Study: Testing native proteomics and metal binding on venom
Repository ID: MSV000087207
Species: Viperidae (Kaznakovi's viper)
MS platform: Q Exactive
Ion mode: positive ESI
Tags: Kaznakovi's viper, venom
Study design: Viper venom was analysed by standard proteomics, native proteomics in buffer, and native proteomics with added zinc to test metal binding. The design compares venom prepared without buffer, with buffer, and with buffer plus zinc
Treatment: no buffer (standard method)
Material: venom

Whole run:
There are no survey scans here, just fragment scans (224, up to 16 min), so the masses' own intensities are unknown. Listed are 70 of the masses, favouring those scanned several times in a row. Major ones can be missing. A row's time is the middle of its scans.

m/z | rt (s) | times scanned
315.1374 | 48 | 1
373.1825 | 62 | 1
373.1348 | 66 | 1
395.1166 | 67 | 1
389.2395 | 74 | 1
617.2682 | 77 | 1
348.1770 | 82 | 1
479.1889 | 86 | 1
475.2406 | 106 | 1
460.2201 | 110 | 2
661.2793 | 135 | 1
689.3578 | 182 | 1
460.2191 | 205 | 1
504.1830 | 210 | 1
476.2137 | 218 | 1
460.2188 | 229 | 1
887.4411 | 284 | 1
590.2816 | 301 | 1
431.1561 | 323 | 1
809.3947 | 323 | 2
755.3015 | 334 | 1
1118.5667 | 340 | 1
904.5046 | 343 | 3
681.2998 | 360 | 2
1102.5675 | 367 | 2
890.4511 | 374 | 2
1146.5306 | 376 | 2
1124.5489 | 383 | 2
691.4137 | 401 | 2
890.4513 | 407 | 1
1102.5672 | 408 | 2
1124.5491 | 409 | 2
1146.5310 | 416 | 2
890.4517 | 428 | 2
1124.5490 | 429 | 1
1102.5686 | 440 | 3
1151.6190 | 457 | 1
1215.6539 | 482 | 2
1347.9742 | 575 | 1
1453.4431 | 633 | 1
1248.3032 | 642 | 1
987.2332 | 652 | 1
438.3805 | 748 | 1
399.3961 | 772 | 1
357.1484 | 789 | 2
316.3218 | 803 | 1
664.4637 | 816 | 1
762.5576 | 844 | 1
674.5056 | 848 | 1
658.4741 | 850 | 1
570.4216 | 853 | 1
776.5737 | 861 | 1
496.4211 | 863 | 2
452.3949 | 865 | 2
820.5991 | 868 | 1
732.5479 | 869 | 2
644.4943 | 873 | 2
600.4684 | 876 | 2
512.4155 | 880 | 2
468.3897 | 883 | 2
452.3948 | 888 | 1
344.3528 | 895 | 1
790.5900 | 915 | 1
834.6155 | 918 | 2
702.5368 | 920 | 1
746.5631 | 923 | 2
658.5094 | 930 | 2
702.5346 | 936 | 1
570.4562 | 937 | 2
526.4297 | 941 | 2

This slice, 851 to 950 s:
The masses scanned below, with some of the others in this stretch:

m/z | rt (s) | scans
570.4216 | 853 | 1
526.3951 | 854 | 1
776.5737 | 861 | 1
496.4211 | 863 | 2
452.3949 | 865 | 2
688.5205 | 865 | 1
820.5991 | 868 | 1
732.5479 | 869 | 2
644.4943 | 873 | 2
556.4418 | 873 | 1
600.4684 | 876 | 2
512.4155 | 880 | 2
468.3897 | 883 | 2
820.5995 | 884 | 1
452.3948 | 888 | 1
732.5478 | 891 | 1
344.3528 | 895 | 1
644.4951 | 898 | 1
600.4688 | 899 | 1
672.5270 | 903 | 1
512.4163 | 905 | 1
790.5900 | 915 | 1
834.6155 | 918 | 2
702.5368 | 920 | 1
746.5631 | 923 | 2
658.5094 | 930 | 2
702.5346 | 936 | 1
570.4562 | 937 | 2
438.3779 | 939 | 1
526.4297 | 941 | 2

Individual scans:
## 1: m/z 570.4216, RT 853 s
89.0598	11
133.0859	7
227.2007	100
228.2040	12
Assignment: [M+NH4]+ of C28H56O10; probably CCCCCCCCCCCC(=O)OCCOCCOCCOCCOCCOCCOCCOCCO or a near isomer. Class: Fatty Acyls.
Peak formulas, by exact mass: 89.0598 C4H9O2+; 133.0859 C6H13O3+; 227.2007 C14H27O2+

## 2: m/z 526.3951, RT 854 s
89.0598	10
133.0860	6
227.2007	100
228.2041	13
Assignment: [M+NH4]+ of C26H52O9; probably CCCCCCCCCCCC(=O)OCCOCCOCCOCCOCCOCCOCCO or a near isomer.
Peak formulas, by exact mass: 89.0598 C4H9O2+; 133.0860 C6H13O3+; 227.2007 C14H27O2+

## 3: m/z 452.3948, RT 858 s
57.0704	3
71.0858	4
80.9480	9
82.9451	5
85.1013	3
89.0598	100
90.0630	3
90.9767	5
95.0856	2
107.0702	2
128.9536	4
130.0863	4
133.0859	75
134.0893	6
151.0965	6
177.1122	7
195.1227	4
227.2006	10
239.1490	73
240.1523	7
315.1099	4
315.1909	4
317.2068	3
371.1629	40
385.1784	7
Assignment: [M+NH4]+ of C24H50O6; a weak lead is CCCCCCCCCCCCCCOCCOCCOCCOCCOCCO or something close to it. Class: Organooxygen compounds.
Peak formulas, by exact mass: 151.0965 C6H15O4+; 195.1227 C8H19O5+; 227.2006 C14H27O2+; 239.1490 C10H23O6+

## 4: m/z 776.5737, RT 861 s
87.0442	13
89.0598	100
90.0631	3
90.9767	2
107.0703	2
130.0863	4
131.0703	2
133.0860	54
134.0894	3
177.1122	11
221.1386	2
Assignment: Best ion formula, uncertain: C38H82NO14+.
Candidates for C38H78O14 [M+NH4]+, with the chance of each: CCCCCCCCCCCCOCCOCCOCCOCCOCCOCCOCCOCCOCCOCCOCCOCCOCCO 0.42; not listed 0.58
Peak formulas, by exact mass: 87.0442 C4H7O2+; 89.0598 C4H9O2+; 133.0860 C6H13O3+; 177.1122 C8H17O4+

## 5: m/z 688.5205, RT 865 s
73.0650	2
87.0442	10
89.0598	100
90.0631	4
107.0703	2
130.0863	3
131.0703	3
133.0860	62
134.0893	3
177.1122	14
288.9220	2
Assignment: C34H74NO12+; most likely C34H70O12 as [M+NH4]+. No structure assigned.
Candidates for C34H70O12 [M+NH4]+, with the chance of each: CCCCCCCCCCCCOCCOCCOCCOCCOCCOCCOCCOCCOCCOCCOCCO 0.36; CCCCCCCCCCC(C)OCCOCCOCCOCCOCCOCCOCCOCCOCCOCCOCCO (in silico) 0.04; not listed 0.60
Peak formulas, by exact mass: 87.0442 C4H7O2+; 89.0598 C4H9O2+; 133.0860 C6H13O3+; 177.1122 C8H17O4+

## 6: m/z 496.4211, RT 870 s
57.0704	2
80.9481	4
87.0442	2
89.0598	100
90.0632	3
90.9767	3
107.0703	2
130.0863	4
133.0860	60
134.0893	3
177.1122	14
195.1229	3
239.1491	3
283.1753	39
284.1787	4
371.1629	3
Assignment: C26H58NO7+; most likely C26H54O7 as [M+NH4]+. No structure assigned.
Peak formulas, by exact mass: 283.1753 C12H27O7+

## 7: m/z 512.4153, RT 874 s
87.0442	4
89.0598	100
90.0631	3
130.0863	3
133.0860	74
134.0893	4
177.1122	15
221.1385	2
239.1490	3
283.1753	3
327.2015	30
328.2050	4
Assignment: C26H58NO8+; most likely C26H54O8 as [M+NH4]+. No structure assigned. Class: Organooxygen compounds.
Peak formulas, by exact mass: 89.0598 C4H9O2+; 133.0860 C6H13O3+; 177.1122 C8H17O4+; 327.2015 C14H31O8+

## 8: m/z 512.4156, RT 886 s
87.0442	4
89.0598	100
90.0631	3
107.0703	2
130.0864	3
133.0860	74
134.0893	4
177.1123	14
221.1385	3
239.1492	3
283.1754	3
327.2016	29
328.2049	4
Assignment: C26H58NO8+; most likely C26H54O8 as [M+NH4]+. No structure assigned.
Peak formulas, by exact mass: 89.0598 C4H9O2+; 133.0860 C6H13O3+; 177.1123 C8H17O4+; 327.2016 C14H31O8+

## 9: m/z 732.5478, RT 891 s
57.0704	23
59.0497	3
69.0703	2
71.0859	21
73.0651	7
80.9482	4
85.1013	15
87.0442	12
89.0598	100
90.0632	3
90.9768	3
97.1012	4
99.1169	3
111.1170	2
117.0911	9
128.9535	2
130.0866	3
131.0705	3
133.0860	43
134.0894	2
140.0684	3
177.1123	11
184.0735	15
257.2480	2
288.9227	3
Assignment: C36H78NO13+; most likely C36H74O13 as [M+NH4]+. No structure assigned.
Candidates for C36H74O13 [M+NH4]+, with the chance of each: CCCCCCCCCCCCOCCOCCOCCOCCOCCOCCOCCOCCOCCOCCOCCOCCO 0.46; not listed 0.54
Peak formulas, by exact mass: 57.0704 C4H9+; 71.0859 C5H11+; 73.0651 C4H9O+; 85.1013 C6H13+; 87.0442 C4H7O2+; 89.0598 C4H9O2+; 97.1012 C7H13+; 117.0911 C6H13O2+; 133.0860 C6H13O3+; 177.1123 C8H17O4+

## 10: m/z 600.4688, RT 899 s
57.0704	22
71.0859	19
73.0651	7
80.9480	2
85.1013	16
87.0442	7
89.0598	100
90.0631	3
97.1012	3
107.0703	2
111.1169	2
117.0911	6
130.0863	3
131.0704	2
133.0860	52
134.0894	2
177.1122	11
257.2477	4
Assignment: [M+NH4]+, C30H62O10, CCCCCCCCCCCCOCCOCCOCCOCCOCCOCCOCCOCCOCCO, Polidocanol [level 2] Branching and double-bond position are not determined by this spectrum.
Peak formulas, by exact mass: 57.0704 C4H9+; 71.0859 C5H11+; 73.0651 C4H9O+; 85.1013 C6H13+; 87.0442 C4H7O2+; 89.0598 C4H9O2+; 97.1012 C7H13+; 107.0703 C4H11O3+; 111.1169 C8H15+; 117.0911 C6H13O2+; 131.0704 C6H11O3+; 133.0860 C6H13O3+; 177.1122 C8H17O4+; 257.2477 C16H33O2+

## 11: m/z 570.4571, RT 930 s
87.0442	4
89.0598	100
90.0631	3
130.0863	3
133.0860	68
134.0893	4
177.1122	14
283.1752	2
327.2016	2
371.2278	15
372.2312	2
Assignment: C29H64NO9+; most likely C29H60O9 as [M+NH4]+. No structure assigned.
Candidates for C29H60O9 [M+NH4]+, with the chance of each: CCCCCCCCCCCC(C)OCCOCCOCCOCCOCCOCCOCCOCCO 0.26; CCCCCCCCCCCCCOCCOCCOCCOCCOCCOCCOCCOCCO 0.14; CCCCCCCCCCC(CC)OCCOCCOCCOCCOCCOCCOCCOCCO (in silico) 0.04; CCCCCCC(CCCCCC)OCCOCCOCCOCCOCCOCCOCCOCCO (in silico) 0.03; not listed 0.53
Peak formulas, by exact mass: 87.0442 C4H7O2+; 89.0598 C4H9O2+; 133.0860 C6H13O3+; 177.1122 C8H17O4+; 371.2278 C16H35O9+

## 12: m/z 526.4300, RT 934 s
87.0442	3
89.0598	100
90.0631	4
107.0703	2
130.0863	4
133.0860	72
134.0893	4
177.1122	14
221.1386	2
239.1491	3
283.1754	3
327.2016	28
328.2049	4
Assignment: C27H60NO8+; most likely C27H56O8 as [M+NH4]+. No structure assigned.
Candidates for C27H56O8 [M+NH4]+, with the chance of each: CCCCCCCCCCCCCOCCOCCOCCOCCOCCOCCOCCO 0.19; CCCCCCCCCCCC(C)OCCOCCOCCOCCOCCOCCOCCO (in silico) 0.10; not listed 0.71
Peak formulas, by exact mass: 327.2016 C14H31O8+

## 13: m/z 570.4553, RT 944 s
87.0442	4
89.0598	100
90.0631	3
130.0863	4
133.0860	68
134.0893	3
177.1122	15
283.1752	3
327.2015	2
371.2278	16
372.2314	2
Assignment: C29H64NO9+; most likely C29H60O9 as [M+NH4]+. No structure assigned.
Candidates for C29H60O9 [M+NH4]+, with the chance of each: CCCCCCCCCCCC(C)OCCOCCOCCOCCOCCOCCOCCOCCO 0.26; CCCCCCCCCCCCCOCCOCCOCCOCCOCCOCCOCCOCCO 0.14; CCCCCCCCCCC(CC)OCCOCCOCCOCCOCCOCCOCCOCCO (in silico) 0.04; CCCCCCC(CCCCCC)OCCOCCOCCOCCOCCOCCOCCOCCO (in silico) 0.03; not listed 0.53
Peak formulas, by exact mass: 87.0442 C4H7O2+; 89.0598 C4H9O2+; 133.0860 C6H13O3+; 177.1122 C8H17O4+; 371.2278 C16H35O9+

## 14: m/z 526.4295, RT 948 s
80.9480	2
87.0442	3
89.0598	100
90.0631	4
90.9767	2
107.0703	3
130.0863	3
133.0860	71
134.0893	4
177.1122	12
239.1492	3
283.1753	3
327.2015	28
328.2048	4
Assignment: C27H60NO8+; most likely C27H56O8 as [M+NH4]+. No structure assigned. Class: Organooxygen compounds.
Candidates for C27H56O8 [M+NH4]+, with the chance of each: CCCCCCCCCCCCCOCCOCCOCCOCCOCCOCCOCCO 0.19; CCCCCCCCCCCC(C)OCCOCCOCCOCCOCCOCCOCCO (in silico) 0.10; not listed 0.71
Peak formulas, by exact mass: 327.2015 C14H31O8+

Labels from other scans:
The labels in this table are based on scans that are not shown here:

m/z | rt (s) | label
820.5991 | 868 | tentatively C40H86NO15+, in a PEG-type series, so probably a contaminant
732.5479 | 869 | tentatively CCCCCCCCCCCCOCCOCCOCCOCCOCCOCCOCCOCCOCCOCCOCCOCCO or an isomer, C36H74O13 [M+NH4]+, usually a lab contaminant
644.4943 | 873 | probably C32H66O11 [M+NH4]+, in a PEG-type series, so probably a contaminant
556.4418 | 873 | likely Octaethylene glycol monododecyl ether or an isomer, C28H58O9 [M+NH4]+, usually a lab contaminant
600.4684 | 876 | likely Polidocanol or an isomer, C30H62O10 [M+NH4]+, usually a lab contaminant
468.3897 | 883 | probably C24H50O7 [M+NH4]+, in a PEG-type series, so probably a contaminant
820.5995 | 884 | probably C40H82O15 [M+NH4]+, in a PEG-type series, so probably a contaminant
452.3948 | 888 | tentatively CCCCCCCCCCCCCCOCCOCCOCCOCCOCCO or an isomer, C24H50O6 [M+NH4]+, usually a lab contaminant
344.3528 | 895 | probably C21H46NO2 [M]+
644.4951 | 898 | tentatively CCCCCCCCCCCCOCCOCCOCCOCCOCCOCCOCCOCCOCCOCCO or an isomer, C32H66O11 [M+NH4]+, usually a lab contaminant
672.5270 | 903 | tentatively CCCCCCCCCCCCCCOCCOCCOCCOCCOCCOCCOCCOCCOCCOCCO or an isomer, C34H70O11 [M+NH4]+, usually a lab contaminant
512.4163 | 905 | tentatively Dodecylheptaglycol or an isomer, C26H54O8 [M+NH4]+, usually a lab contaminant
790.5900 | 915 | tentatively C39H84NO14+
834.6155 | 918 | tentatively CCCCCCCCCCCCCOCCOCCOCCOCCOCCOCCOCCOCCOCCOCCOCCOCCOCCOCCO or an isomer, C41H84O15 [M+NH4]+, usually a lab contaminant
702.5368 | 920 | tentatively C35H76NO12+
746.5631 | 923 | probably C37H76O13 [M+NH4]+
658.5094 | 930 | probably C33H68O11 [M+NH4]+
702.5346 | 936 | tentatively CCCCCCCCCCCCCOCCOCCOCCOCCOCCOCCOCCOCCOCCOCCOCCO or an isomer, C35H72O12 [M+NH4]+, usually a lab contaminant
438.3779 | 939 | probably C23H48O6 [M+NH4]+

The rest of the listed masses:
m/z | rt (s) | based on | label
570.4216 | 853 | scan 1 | likely CCCCCCCCCCCC(=O)OCCOCCOCCOCCOCCOCCOCCOCCO or an isomer, C28H56O10 [M+NH4]+, usually a lab contaminant
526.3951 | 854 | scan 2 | likely CCCCCCCCCCCC(=O)OCCOCCOCCOCCOCCOCCOCCO or an isomer, C26H52O9 [M+NH4]+, usually a lab contaminant
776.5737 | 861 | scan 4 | tentatively C38H82NO14+, in a PEG-type series, so probably a contaminant
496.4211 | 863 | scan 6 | probably C26H54O7 [M+NH4]+
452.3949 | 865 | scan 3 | tentatively CCCCCCCCCCCCCCOCCOCCOCCOCCOCCO or an isomer, C24H50O6 [M+NH4]+, usually a lab contaminant
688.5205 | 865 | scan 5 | probably C34H70O12 [M+NH4]+, in a PEG-type series, so probably a contaminant
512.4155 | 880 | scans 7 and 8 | probably C26H54O8 [M+NH4]+, in a PEG-type series, so probably a contaminant
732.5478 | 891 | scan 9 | probably C36H74O13 [M+NH4]+, in a PEG-type series, so probably a contaminant
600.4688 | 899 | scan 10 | putatively Polidocanol or an isomer, C30H62O10 [M+NH4]+, usually a lab contaminant
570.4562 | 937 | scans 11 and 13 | probably C29H60O9 [M+NH4]+
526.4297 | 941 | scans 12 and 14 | probably C27H56O8 [M+NH4]+